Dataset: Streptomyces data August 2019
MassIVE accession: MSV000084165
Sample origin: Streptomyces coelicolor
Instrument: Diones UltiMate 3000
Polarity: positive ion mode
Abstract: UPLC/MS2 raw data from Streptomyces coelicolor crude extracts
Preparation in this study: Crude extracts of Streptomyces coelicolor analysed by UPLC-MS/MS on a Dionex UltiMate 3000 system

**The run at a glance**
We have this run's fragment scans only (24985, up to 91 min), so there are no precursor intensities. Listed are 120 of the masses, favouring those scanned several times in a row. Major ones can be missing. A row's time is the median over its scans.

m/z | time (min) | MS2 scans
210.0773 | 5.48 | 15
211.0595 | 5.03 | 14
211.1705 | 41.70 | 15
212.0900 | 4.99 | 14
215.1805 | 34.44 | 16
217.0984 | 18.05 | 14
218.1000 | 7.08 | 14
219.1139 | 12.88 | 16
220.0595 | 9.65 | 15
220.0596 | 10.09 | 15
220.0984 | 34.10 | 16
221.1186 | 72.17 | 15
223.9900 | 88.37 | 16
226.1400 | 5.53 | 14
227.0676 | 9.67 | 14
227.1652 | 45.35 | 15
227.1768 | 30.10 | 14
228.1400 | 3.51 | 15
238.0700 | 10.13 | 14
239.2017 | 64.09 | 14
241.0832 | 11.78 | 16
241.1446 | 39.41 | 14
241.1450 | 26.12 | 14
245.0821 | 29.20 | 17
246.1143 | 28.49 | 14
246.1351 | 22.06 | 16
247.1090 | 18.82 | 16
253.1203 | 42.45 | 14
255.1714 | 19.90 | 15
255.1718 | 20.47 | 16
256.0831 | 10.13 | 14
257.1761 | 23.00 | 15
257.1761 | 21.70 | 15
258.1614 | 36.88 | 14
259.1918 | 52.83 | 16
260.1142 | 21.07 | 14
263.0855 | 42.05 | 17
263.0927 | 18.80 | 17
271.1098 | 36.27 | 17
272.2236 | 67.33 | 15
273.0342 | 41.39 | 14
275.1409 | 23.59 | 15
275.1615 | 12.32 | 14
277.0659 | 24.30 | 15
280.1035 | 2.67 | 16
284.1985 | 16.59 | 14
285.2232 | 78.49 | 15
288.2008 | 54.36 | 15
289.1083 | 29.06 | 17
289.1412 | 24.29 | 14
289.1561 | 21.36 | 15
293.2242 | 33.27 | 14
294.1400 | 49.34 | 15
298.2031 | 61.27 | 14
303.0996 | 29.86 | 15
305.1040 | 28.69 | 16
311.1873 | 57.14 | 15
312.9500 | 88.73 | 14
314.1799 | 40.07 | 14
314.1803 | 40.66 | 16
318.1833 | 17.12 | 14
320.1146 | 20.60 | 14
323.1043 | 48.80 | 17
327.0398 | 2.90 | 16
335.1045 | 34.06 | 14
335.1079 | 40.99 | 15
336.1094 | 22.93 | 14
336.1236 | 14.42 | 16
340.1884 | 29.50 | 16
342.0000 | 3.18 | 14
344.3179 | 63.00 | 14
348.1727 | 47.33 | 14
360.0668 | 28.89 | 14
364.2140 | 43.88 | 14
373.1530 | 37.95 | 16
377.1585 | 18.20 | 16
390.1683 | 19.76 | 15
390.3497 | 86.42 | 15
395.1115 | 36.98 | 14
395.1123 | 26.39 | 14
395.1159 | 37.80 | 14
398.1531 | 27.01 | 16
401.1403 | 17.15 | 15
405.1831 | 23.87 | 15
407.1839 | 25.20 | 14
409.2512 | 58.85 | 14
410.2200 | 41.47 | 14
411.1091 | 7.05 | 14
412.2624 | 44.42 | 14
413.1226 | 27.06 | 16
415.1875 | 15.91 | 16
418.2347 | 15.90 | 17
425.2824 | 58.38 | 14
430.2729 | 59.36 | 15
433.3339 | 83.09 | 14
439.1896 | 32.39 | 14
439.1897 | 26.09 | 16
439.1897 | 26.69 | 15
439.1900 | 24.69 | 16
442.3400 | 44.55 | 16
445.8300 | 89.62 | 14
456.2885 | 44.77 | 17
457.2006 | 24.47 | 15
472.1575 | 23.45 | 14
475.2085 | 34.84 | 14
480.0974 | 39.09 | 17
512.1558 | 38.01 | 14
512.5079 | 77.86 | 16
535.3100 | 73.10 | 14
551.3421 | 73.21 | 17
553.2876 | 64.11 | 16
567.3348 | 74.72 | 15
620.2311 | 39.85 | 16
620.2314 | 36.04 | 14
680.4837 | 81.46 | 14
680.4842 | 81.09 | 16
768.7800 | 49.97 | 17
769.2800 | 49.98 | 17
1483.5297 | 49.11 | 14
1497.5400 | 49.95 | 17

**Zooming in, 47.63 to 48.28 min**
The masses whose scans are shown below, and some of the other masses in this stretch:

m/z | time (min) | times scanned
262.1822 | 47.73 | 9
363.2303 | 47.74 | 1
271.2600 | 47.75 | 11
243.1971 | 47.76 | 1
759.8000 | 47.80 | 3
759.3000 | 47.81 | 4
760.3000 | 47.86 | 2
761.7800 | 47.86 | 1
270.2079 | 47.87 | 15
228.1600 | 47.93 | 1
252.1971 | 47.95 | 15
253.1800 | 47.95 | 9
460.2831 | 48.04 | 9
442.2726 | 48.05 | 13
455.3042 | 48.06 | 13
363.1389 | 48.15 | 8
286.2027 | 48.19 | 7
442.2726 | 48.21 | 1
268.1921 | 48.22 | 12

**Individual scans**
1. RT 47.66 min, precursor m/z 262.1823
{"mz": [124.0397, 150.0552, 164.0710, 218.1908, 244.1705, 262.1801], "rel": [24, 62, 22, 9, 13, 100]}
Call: Ion formula C16H24NO2+; adduct and structure open.
Assigned peaks: 124.0397 C6H6NO2+ (C10H18 lost) | 150.0552 C8H8NO2+ (C8H16 lost) | 164.0710 C9H10NO2+ (C7H14 lost) | 218.1908 C15H24N+ (CO2 lost) | 244.1705 C16H22NO+ (H2O lost) | 262.1801 C16H24NO2+ (precursor)

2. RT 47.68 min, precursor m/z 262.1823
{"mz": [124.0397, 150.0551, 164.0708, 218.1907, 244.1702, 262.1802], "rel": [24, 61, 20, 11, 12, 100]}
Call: Ion formula C16H24NO2+; adduct and structure open.
Assigned peaks: 124.0397 C6H6NO2+ (C10H18 lost) | 150.0551 C8H8NO2+ (C8H16 lost) | 164.0708 C9H10NO2+ (C7H14 lost) | 218.1907 C15H24N+ (CO2 lost) | 244.1702 C16H22NO+ (H2O lost) | 262.1802 C16H24NO2+ (precursor)

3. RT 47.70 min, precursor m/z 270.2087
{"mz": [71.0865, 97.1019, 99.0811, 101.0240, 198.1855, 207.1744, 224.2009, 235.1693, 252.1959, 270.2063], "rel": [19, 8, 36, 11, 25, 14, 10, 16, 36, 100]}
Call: Ion formula C15H28NO3+; adduct and structure open.
Assigned peaks: 71.0865 C5H11+ (C10H17NO3 lost) | 97.1019 C7H13+ (C8H15NO3 lost) | 99.0811 C6H11O+ (C9H17NO2 lost) | 101.0240 C4H5O3+ (C11H23N lost) | 198.1855 C12H24NO+ (C3H4O2 lost) | 207.1744 C14H23O+ (CH5NO2 lost) | 224.2009 C14H26NO+ (CH2O2 lost) | 235.1693 C15H23O2+ (H2O + NH3 lost) | 252.1959 C15H26NO2+ (H2O lost) | 270.2063 C15H28NO3+ (precursor)

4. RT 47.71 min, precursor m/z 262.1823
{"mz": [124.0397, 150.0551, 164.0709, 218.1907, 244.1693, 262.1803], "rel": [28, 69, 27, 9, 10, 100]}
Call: Ion formula C16H24NO2+; adduct and structure open.
Assigned peaks: 124.0397 C6H6NO2+ (C10H18 lost) | 150.0551 C8H8NO2+ (C8H16 lost) | 164.0709 C9H10NO2+ (C7H14 lost) | 218.1907 C15H24N+ (CO2 lost) | 244.1693 C16H22NO+ (H2O lost) | 262.1803 C16H24NO2+ (precursor)

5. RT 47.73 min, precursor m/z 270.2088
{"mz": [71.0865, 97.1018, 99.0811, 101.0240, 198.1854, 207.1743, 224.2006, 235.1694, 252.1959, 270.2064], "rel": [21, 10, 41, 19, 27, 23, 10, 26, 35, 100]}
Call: Ion formula C15H28NO3+; adduct and structure open.
Assigned peaks: 71.0865 C5H11+ (C10H17NO3 lost) | 97.1018 C7H13+ (C8H15NO3 lost) | 99.0811 C6H11O+ (C9H17NO2 lost) | 101.0240 C4H5O3+ (C11H23N lost) | 198.1854 C12H24NO+ (C3H4O2 lost) | 207.1743 C14H23O+ (CH5NO2 lost) | 224.2006 C14H26NO+ (CH2O2 lost) | 235.1694 C15H23O2+ (H2O + NH3 lost) | 252.1959 C15H26NO2+ (H2O lost) | 270.2064 C15H28NO3+ (precursor)

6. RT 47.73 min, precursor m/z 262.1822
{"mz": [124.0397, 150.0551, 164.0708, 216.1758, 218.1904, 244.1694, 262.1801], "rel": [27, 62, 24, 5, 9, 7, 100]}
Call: Ion formula C16H24NO2+; adduct and structure open.
Assigned peaks: 124.0397 C6H6NO2+ (C10H18 lost) | 150.0551 C8H8NO2+ (C8H16 lost) | 164.0708 C9H10NO2+ (C7H14 lost) | 216.1758 C15H22N+ (CH2O2 lost) | 218.1904 C15H24N+ (CO2 lost) | 244.1694 C16H22NO+ (H2O lost) | 262.1801 C16H24NO2+ (precursor)

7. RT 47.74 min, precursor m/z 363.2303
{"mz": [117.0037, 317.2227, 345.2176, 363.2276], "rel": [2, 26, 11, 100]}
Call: C20H31N2O4+; most likely C20H30N2O4 as [M+H]+. No structure assigned.
Possible structures for C20H30N2O4 [M+H]+ (probability): 0.07 CCC(CC)(CC(=O)Nc1cccc2c1CN(CCCOC)C2)C(=O)O | 0.03 CC(C)(C)c1cc(C(=O)NC2(C(=O)O)CCOCC2)cc(C(C)(C)C)n1 | 0.90 other
Assigned peaks: 317.2227 C19H29N2O2+ (CH2O2 lost) | 345.2176 C20H29N2O3+ (H2O lost) | 363.2276 C20H31N2O4+ (precursor)

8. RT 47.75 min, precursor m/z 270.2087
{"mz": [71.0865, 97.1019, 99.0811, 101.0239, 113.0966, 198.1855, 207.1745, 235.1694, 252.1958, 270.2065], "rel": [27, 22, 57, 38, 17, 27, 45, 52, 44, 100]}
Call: Ion formula C15H28NO3+; adduct and structure open.
Assigned peaks: 71.0865 C5H11+ (C10H17NO3 lost) | 97.1019 C7H13+ (C8H15NO3 lost) | 99.0811 C6H11O+ (C9H17NO2 lost) | 101.0239 C4H5O3+ (C11H23N lost) | 113.0966 C7H13O+ (C8H15NO2 lost) | 198.1855 C12H24NO+ (C3H4O2 lost) | 207.1745 C14H23O+ (CH5NO2 lost) | 235.1694 C15H23O2+ (H2O + NH3 lost) | 252.1958 C15H26NO2+ (H2O lost) | 270.2065 C15H28NO3+ (precursor)

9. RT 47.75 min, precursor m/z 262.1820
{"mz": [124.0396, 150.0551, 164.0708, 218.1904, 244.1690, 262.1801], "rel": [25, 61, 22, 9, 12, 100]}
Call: Ion formula C16H24NO2+; adduct and structure open.
Assigned peaks: 124.0396 C6H6NO2+ (C10H18 lost) | 150.0551 C8H8NO2+ (C8H16 lost) | 164.0708 C9H10NO2+ (C7H14 lost) | 218.1904 C15H24N+ (CO2 lost) | 244.1690 C16H22NO+ (H2O lost) | 262.1801 C16H24NO2+ (precursor)

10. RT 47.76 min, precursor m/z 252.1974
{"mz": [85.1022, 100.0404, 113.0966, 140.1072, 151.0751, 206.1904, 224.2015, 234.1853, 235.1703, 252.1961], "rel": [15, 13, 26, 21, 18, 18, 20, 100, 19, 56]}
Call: Ion formula C15H26NO2+; adduct and structure open.
Assigned peaks: 85.1022 C6H13+ (C9H13NO2 lost) | 100.0404 C4H6NO2+ (C11H20 lost) | 113.0966 C7H13O+ (C8H13NO lost) | 140.1072 C8H14NO+ (C7H12O lost) | 151.0751 C9H11O2+ (C6H15N lost) | 206.1904 C14H24N+ (CH2O2 lost) | 224.2015 C14H26NO+ (CO lost) | 234.1853 C15H24NO+ (H2O lost) | 235.1703 C15H23O2+ (NH3 lost) | 252.1961 C15H26NO2+ (precursor)

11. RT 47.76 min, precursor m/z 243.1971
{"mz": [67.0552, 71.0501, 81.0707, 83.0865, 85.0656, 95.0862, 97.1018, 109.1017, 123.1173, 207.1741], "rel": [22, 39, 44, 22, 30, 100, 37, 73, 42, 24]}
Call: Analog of 12-Hydroxy lauric acid (O=C(O)CCCCCCCCCCCO); mass difference +26.0157, +C2H2. That gives C14H26O3 ([M+H]+). The link is tentative.
Assigned peaks: 67.0552 C5H7+ (C9H20O3 lost) | 71.0501 C4H7O+ (C10H20O2 lost) | 81.0707 C6H9+ (C8H18O3 lost) | 83.0865 C6H11+ (C8H16O3 lost) | 95.0862 C7H11+ (C7H16O3 lost) | 97.1018 C7H13+ (C7H14O3 lost) | 109.1017 C8H13+ (C6H14O3 lost) | 123.1173 C9H15+ (C5H12O3 lost) | 207.1741 C14H23O+ (2 H2O lost)

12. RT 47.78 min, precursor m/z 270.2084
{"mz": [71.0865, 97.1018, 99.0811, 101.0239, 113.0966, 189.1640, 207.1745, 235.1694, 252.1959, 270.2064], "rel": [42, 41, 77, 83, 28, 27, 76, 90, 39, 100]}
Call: Tentative composition C15H28NO3+.
Assigned peaks: 71.0865 C5H11+ (C10H17NO3 lost) | 97.1018 C7H13+ (C8H15NO3 lost) | 99.0811 C6H11O+ (C9H17NO2 lost) | 101.0239 C4H5O3+ (C11H23N lost) | 113.0966 C7H13O+ (C8H15NO2 lost) | 189.1640 C14H21+ | 207.1745 C14H23O+ (CH5NO2 lost) | 235.1694 C15H23O2+ (H2O + NH3 lost) | 252.1959 C15H26NO2+ (H2O lost) | 270.2064 C15H28NO3+ (precursor)

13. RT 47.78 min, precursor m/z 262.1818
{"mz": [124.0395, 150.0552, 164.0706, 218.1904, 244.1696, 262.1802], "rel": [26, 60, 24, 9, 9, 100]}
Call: Ion formula C16H24NO2+; adduct and structure open.
Assigned peaks: 124.0395 C6H6NO2+ (C10H18 lost) | 150.0552 C8H8NO2+ (C8H16 lost) | 164.0706 C9H10NO2+ (C7H14 lost) | 218.1904 C15H24N+ (CO2 lost) | 244.1696 C16H22NO+ (H2O lost) | 262.1802 C16H24NO2+ (precursor)

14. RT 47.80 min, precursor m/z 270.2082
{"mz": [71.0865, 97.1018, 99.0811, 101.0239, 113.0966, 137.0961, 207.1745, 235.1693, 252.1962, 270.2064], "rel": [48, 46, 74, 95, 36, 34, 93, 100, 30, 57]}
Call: Tentative composition C15H28NO3+.
Assigned peaks: 71.0865 C5H11+ (C10H17NO3 lost) | 97.1018 C7H13+ (C8H15NO3 lost) | 99.0811 C6H11O+ (C9H17NO2 lost) | 101.0239 C4H5O3+ (C11H23N lost) | 113.0966 C7H13O+ (C8H15NO2 lost) | 137.0961 C9H13O+ (C6H15NO2 lost) | 207.1745 C14H23O+ (CH5NO2 lost) | 235.1693 C15H23O2+ (H2O + NH3 lost) | 252.1962 C15H26NO2+ (H2O lost) | 270.2064 C15H28NO3+ (precursor)

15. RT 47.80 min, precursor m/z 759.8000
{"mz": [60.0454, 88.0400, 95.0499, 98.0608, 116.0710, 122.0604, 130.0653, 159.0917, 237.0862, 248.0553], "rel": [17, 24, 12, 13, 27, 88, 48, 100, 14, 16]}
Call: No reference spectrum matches. No confident formula. By mass alone: 159.0917 C10H11N2+, 130.0653 C9H8N+, 116.0710 C5H10NO2+, 98.0608 C5H8NO+, 95.0499 C6H7O+, 88.0400 C3H6NO2+, 60.0454 C2H6NO+.

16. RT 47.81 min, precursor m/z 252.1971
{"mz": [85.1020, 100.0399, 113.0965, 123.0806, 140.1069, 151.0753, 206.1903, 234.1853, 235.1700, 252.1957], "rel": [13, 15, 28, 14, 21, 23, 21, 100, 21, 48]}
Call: Ion formula C15H26NO2+; adduct and structure open.
Assigned peaks: 85.1020 C6H13+ (C9H13NO2 lost) | 100.0399 C4H6NO2+ (C11H20 lost) | 113.0965 C7H13O+ (C8H13NO lost) | 123.0806 C8H11O+ (C7H15NO lost) | 140.1069 C8H14NO+ (C7H12O lost) | 151.0753 C9H11O2+ (C6H15N lost) | 206.1903 C14H24N+ (CH2O2 lost) | 234.1853 C15H24NO+ (H2O lost) | 235.1700 C15H23O2+ (NH3 lost) | 252.1957 C15H26NO2+ (precursor)

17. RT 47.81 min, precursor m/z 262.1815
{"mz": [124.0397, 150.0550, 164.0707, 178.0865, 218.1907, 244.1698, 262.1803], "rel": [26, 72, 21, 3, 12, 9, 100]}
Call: Ion formula C16H24NO2+; adduct and structure open.
Assigned peaks: 124.0397 C6H6NO2+ (C10H18 lost) | 150.0550 C8H8NO2+ (C8H16 lost) | 164.0707 C9H10NO2+ (C7H14 lost) | 178.0865 C10H12NO2+ (C6H12 lost) | 218.1907 C15H24N+ (CO2 lost) | 244.1698 C16H22NO+ (H2O lost) | 262.1803 C16H24NO2+ (precursor)

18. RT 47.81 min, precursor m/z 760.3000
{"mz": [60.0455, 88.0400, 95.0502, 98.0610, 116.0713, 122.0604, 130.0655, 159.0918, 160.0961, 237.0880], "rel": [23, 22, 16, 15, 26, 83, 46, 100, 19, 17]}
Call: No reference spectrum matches. No confident formula. By mass alone: 159.0918 C10H11N2+, 130.0655 C9H8N+, 116.0713 C5H10NO2+, 98.0610 C5H8NO+, 95.0502 C6H7O+, 88.0400 C3H6NO2+.

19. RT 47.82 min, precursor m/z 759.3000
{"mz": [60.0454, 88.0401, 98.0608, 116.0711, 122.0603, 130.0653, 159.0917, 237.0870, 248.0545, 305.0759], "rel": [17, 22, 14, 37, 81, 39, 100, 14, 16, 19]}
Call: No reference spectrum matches. No confident formula. By mass alone: 159.0917 C10H11N2+, 130.0653 C9H8N+, 116.0711 C5H10NO2+, 98.0608 C5H8NO+, 88.0401 C3H6NO2+, 60.0454 C2H6NO+.

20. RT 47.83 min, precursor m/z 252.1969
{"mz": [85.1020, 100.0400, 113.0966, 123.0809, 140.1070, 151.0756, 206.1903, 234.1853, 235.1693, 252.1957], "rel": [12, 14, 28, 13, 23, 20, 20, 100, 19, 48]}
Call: Ion formula C15H26NO2+; adduct and structure open.
Assigned peaks: 85.1020 C6H13+ (C9H13NO2 lost) | 100.0400 C4H6NO2+ (C11H20 lost) | 113.0966 C7H13O+ (C8H13NO lost) | 123.0809 C8H11O+ (C7H15NO lost) | 140.1070 C8H14NO+ (C7H12O lost) | 151.0756 C9H11O2+ (C6H15N lost) | 206.1903 C14H24N+ (CH2O2 lost) | 234.1853 C15H24NO+ (H2O lost) | 235.1693 C15H23O2+ (NH3 lost) | 252.1957 C15H26NO2+ (precursor)

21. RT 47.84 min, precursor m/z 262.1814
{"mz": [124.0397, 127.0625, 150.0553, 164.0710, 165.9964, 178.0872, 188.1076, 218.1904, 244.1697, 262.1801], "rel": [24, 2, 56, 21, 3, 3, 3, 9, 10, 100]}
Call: Ion formula C16H24NO2+; adduct and structure open.
Assigned peaks: 124.0397 C6H6NO2+ (C10H18 lost) | 150.0553 C8H8NO2+ (C8H16 lost) | 164.0710 C9H10NO2+ (C7H14 lost) | 178.0872 C10H12NO2+ (C6H12 lost) | 188.1076 C12H14NO+ (C4H10O lost) | 218.1904 C15H24N+ (CO2 lost) | 244.1697 C16H22NO+ (H2O lost) | 262.1801 C16H24NO2+ (precursor)

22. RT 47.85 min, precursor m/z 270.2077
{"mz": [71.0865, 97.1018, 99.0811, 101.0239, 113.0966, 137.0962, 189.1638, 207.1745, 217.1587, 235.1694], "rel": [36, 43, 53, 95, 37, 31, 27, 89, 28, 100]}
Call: Ion formula C15H28NO3+; adduct and structure open.
Assigned peaks: 71.0865 C5H11+ (C10H17NO3 lost) | 97.1018 C7H13+ (C8H15NO3 lost) | 99.0811 C6H11O+ (C9H17NO2 lost) | 101.0239 C4H5O3+ (C11H23N lost) | 113.0966 C7H13O+ (C8H15NO2 lost) | 137.0962 C9H13O+ (C6H15NO2 lost) | 189.1638 C14H21+ | 207.1745 C14H23O+ (CH5NO2 lost) | 217.1587 C15H21O+ (2 H2O + NH3 lost) | 235.1694 C15H23O2+ (H2O + NH3 lost)

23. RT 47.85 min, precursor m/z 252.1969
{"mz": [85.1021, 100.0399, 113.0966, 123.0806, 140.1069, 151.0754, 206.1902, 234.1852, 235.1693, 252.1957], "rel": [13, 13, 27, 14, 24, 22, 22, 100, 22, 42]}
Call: Ion formula C15H26NO2+; adduct and structure open.
Assigned peaks: 85.1021 C6H13+ (C9H13NO2 lost) | 100.0399 C4H6NO2+ (C11H20 lost) | 113.0966 C7H13O+ (C8H13NO lost) | 123.0806 C8H11O+ (C7H15NO lost) | 140.1069 C8H14NO+ (C7H12O lost) | 151.0754 C9H11O2+ (C6H15N lost) | 206.1902 C14H24N+ (CH2O2 lost) | 234.1852 C15H24NO+ (H2O lost) | 235.1693 C15H23O2+ (NH3 lost) | 252.1957 C15H26NO2+ (precursor)

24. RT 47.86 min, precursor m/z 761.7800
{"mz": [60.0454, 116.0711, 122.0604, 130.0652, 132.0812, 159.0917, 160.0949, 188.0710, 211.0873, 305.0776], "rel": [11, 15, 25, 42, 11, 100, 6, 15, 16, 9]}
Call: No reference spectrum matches. No confident formula. By mass alone: 159.0917 C10H11N2+, 132.0812 C9H10N+, 130.0652 C9H8N+, 116.0711 C5H10NO2+, 60.0454 C2H6NO+.

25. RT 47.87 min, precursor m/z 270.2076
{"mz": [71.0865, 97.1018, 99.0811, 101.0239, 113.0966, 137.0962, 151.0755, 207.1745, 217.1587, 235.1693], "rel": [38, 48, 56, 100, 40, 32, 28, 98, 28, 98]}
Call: Ion formula C15H28NO3+; adduct and structure open.
Assigned peaks: 71.0865 C5H11+ (C10H17NO3 lost) | 97.1018 C7H13+ (C8H15NO3 lost) | 99.0811 C6H11O+ (C9H17NO2 lost) | 101.0239 C4H5O3+ (C11H23N lost) | 113.0966 C7H13O+ (C8H15NO2 lost) | 137.0962 C9H13O+ (C6H15NO2 lost) | 207.1745 C14H23O+ (CH5NO2 lost) | 217.1587 C15H21O+ (2 H2O + NH3 lost) | 235.1693 C15H23O2+ (H2O + NH3 lost)

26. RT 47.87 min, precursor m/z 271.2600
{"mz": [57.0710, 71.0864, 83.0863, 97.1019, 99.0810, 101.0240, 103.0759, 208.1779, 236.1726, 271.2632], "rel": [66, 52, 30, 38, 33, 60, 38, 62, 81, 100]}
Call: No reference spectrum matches. No confident formula. By mass alone: 71.0864 C5H11+, 57.0710 C4H9+.

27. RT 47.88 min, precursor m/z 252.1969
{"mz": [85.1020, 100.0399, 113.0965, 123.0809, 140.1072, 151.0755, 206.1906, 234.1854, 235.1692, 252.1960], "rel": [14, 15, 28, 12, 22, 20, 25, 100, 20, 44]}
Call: Ion formula C15H26NO2+; adduct and structure open.
Assigned peaks: 85.1020 C6H13+ (C9H13NO2 lost) | 100.0399 C4H6NO2+ (C11H20 lost) | 113.0965 C7H13O+ (C8H13NO lost) | 123.0809 C8H11O+ (C7H15NO lost) | 140.1072 C8H14NO+ (C7H12O lost) | 151.0755 C9H11O2+ (C6H15N lost) | 206.1906 C14H24N+ (CH2O2 lost) | 234.1854 C15H24NO+ (H2O lost) | 235.1692 C15H23O2+ (NH3 lost) | 252.1960 C15H26NO2+ (precursor)

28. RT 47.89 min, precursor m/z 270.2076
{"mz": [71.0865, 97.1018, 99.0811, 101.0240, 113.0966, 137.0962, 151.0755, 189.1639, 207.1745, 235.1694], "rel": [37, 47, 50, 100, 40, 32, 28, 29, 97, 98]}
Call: Ion formula C15H28NO3+; adduct and structure open.
Assigned peaks: 71.0865 C5H11+ (C10H17NO3 lost) | 97.1018 C7H13+ (C8H15NO3 lost) | 99.0811 C6H11O+ (C9H17NO2 lost) | 101.0240 C4H5O3+ (C11H23N lost) | 113.0966 C7H13O+ (C8H15NO2 lost) | 137.0962 C9H13O+ (C6H15NO2 lost) | 189.1639 C14H21+ | 207.1745 C14H23O+ (CH5NO2 lost) | 235.1694 C15H23O2+ (H2O + NH3 lost)

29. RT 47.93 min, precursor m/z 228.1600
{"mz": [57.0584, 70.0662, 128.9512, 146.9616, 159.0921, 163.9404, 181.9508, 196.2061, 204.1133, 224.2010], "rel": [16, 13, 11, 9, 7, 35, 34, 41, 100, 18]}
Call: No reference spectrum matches. No confident formula. By mass alone: 70.0662 C4H8N+.

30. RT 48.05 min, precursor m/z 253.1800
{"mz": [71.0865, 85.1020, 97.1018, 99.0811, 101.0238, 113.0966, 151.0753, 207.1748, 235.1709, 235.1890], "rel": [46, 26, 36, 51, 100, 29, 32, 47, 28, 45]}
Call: Tentative composition C15H25O3+.
Assigned peaks: 71.0865 C5H11+ (C10H14O3 lost) | 85.1020 C6H13+ (C9H12O3 lost) | 97.1018 C7H13+ (C8H12O3 lost) | 99.0811 C6H11O+ (C9H14O2 lost) | 101.0238 C4H5O3+ (C11H20 lost) | 113.0966 C7H13O+ (C8H12O2 lost) | 151.0753 C9H11O2+ (C6H14O lost) | 207.1748 C14H23O+ (CH2O2 lost) | 235.1709 C15H23O2+ (H2O lost)

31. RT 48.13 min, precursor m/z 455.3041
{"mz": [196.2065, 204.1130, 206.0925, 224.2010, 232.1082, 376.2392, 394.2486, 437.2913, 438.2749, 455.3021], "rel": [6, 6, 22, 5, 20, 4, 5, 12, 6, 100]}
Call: Ion formula C26H39N4O3+; adduct and structure open.
Assigned peaks: 196.2065 C13H26N+ | 204.1130 C11H14N3O+ | 206.0925 C10H12N3O2+ | 224.2010 C14H26NO+ | 232.1082 C12H14N3O2+ | 376.2392 C24H30N3O+ | 394.2486 C24H32N3O2+ (C2H7NO lost) | 437.2913 C26H37N4O2+ (H2O lost) | 438.2749 C26H36N3O3+ (NH3 lost) | 455.3021 C26H39N4O3+ (precursor)

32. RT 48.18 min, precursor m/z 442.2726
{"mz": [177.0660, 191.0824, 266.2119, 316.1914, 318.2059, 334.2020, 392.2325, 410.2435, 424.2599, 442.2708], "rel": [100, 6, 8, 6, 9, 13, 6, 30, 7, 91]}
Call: C25H36N3O4+; most likely C25H35N3O4 as [M+H]+. No structure assigned.
Assigned peaks: 177.0660 C9H9N2O2+ | 191.0824 C10H11N2O2+ | 266.2119 C16H28NO2+ (C9H8N2O2 lost) | 316.1914 C19H26NO3+ (C6H10N2O lost) | 318.2059 C19H28NO3+ (C6H8N2O lost) | 334.2020 C19H28NO4+ (C6H8N2 lost) | 392.2325 C24H30N3O2+ | 410.2435 C24H32N3O3+ (CH4O lost) | 424.2599 C25H34N3O3+ (H2O lost) | 442.2708 C25H36N3O4+ (precursor)

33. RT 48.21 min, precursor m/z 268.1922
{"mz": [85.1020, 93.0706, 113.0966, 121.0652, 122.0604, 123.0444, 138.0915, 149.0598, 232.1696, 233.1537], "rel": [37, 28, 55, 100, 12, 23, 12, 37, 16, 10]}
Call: Ion formula C15H26NO3+; adduct and structure open.
Assigned peaks: 85.1020 C6H13+ (C9H13NO3 lost) | 93.0706 C7H9+ (C8H17NO3 lost) | 113.0966 C7H13O+ (C8H13NO2 lost) | 121.0652 C8H9O+ (C7H17NO2 lost) | 122.0604 C7H8NO+ (C8H18O2 lost) | 123.0444 C7H7O2+ (C8H19NO lost) | 138.0915 C8H12NO+ (C7H14O2 lost) | 232.1696 C15H22NO+ (2 H2O lost) | 233.1537 C15H21O2+ (H2O + NH3 lost)

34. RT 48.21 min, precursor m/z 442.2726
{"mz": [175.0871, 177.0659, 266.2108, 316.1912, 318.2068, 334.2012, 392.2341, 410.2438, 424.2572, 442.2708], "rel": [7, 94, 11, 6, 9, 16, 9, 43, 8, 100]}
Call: Ion formula C25H36N3O4+; adduct and structure open.
Assigned peaks: 175.0871 C10H11N2O+ | 177.0659 C9H9N2O2+ | 266.2108 C16H28NO2+ (C9H8N2O2 lost) | 316.1912 C19H26NO3+ (C6H10N2O lost) | 318.2068 C19H28NO3+ (C6H8N2O lost) | 334.2012 C19H28NO4+ (C6H8N2 lost) | 392.2341 C24H30N3O2+ | 410.2438 C24H32N3O3+ (CH4O lost) | 442.2708 C25H36N3O4+ (precursor)

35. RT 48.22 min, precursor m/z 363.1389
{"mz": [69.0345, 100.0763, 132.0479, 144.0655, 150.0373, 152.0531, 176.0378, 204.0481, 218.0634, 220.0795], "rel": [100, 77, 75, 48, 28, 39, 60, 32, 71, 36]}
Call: C18H23N2O4S+; most likely C18H22N2O4S as [M+H]+. No structure assigned.
Assigned peaks: 69.0345 C4H5O+ | 100.0763 C5H10NO+ | 132.0479 C5H10NOS+ | 144.0655 C6H10NO3+ | 150.0373 C8H8NS+ | 152.0531 C8H10NS+ | 176.0378 C6H10NO3S+ (C12H13NO lost) | 204.0481 C11H10NOS+ (C7H13NO3 lost) | 218.0634 C12H12NOS+ (C6H11NO3 lost) | 220.0795 C12H14NOS+ (C6H9NO3 lost)

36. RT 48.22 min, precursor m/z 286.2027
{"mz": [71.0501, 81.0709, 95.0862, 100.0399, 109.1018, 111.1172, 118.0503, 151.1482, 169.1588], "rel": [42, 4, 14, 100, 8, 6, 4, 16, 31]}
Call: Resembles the [M+H]+ spectrum of GABA-C11:0 (CCCCCCCCCCC(=O)NCCCC(=O)O, m/z 272.2220); the precursor differs by +O -H2. So [M+H]+ of C15H27NO4. Treat the relationship as a lead only.
Assigned peaks: 71.0501 C4H7O+ | 81.0709 C6H9+ | 95.0862 C7H11+ (C8H17NO4 lost) | 100.0399 C4H6NO2+ (C11H22O2 lost) | 109.1018 C8H13+ (C7H15NO4 lost) | 118.0503 C4H8NO3+ (C11H20O lost)

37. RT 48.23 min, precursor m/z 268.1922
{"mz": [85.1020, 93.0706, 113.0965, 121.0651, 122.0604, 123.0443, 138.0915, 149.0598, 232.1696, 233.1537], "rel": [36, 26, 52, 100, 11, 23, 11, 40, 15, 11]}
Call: Ion formula C15H26NO3+; adduct and structure open.
Assigned peaks: 85.1020 C6H13+ (C9H13NO3 lost) | 93.0706 C7H9+ (C8H17NO3 lost) | 113.0965 C7H13O+ (C8H13NO2 lost) | 121.0651 C8H9O+ (C7H17NO2 lost) | 122.0604 C7H8NO+ (C8H18O2 lost) | 123.0443 C7H7O2+ (C8H19NO lost) | 138.0915 C8H12NO+ (C7H14O2 lost) | 232.1696 C15H22NO+ (2 H2O lost) | 233.1537 C15H21O2+ (H2O + NH3 lost)

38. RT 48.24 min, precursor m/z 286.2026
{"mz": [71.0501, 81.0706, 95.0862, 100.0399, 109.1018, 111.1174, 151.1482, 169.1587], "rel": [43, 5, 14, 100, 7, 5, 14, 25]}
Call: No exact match. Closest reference: GABA-C11:0, CCCCCCCCCCC(=O)NCCCC(=O)O ([M+H]+ 272.2220), shifted by +13.9793 (+O -H2). That gives C15H27NO4 ([M+H]+). The scaffold is a hypothesis.
Assigned peaks: 71.0501 C4H7O+ | 81.0706 C6H9+ | 95.0862 C7H11+ (C8H17NO4 lost) | 100.0399 C4H6NO2+ (C11H22O2 lost) | 109.1018 C8H13+ (C7H15NO4 lost)

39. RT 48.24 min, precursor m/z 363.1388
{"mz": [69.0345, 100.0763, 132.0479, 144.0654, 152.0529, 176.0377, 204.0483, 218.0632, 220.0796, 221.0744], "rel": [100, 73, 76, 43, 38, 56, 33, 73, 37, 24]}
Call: C18H23N2O4S+; most likely C18H22N2O4S as [M+H]+. No structure assigned.
Assigned peaks: 69.0345 C4H5O+ | 100.0763 C5H10NO+ | 132.0479 C5H10NOS+ | 144.0654 C6H10NO3+ | 152.0529 C8H10NS+ | 176.0377 C6H10NO3S+ (C12H13NO lost) | 204.0483 C11H10NOS+ (C7H13NO3 lost) | 218.0632 C12H12NOS+ (C6H11NO3 lost) | 220.0796 C12H14NOS+ (C6H9NO3 lost) | 221.0744 C11H13N2OS+ (C7H10O3 lost)

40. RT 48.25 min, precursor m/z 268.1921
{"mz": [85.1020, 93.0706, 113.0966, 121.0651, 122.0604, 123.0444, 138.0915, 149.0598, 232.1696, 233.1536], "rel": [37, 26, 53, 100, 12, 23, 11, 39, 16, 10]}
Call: Ion formula C15H26NO3+; adduct and structure open.
Assigned peaks: 85.1020 C6H13+ (C9H13NO3 lost) | 93.0706 C7H9+ (C8H17NO3 lost) | 113.0966 C7H13O+ (C8H13NO2 lost) | 121.0651 C8H9O+ (C7H17NO2 lost) | 122.0604 C7H8NO+ (C8H18O2 lost) | 123.0444 C7H7O2+ (C8H19NO lost) | 138.0915 C8H12NO+ (C7H14O2 lost) | 232.1696 C15H22NO+ (2 H2O lost) | 233.1536 C15H21O2+ (H2O + NH3 lost)

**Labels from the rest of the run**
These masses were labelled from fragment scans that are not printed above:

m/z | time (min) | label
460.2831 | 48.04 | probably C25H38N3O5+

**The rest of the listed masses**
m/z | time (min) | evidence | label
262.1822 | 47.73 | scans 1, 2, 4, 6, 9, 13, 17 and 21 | C16H24NO2+
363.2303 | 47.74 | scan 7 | probably C20H30N2O4 [M+H]+
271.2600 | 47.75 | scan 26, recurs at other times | unknown (perhaps background, or a peak's tail)
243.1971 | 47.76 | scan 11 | probably C14H26O3 [M+H]+
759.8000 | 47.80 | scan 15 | unknown
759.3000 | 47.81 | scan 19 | unknown
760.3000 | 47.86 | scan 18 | unknown
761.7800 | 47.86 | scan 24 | unknown
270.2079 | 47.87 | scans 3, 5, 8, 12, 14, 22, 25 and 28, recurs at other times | C15H28NO3+ (perhaps background, or a peak's tail)
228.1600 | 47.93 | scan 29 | unknown
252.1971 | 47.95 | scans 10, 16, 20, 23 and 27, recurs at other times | C15H26NO2+ (perhaps background, or a peak's tail)
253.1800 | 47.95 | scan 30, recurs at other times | tentatively C15H25O3+ (perhaps background, or a peak's tail)
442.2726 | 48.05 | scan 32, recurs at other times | probably C25H35N3O4 [M+H]+ (perhaps background, or a peak's tail)
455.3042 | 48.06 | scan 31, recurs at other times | C26H39N4O3+ (perhaps background, or a peak's tail)
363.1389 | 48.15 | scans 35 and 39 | probably C18H22N2O4S [M+H]+
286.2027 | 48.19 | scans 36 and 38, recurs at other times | probably C15H27NO4 [M+H]+ (perhaps background, or a peak's tail)
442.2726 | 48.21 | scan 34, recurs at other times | C25H36N3O4+ (perhaps background, or a peak's tail)
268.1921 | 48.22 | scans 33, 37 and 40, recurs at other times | C15H26NO3+ (perhaps background, or a peak's tail)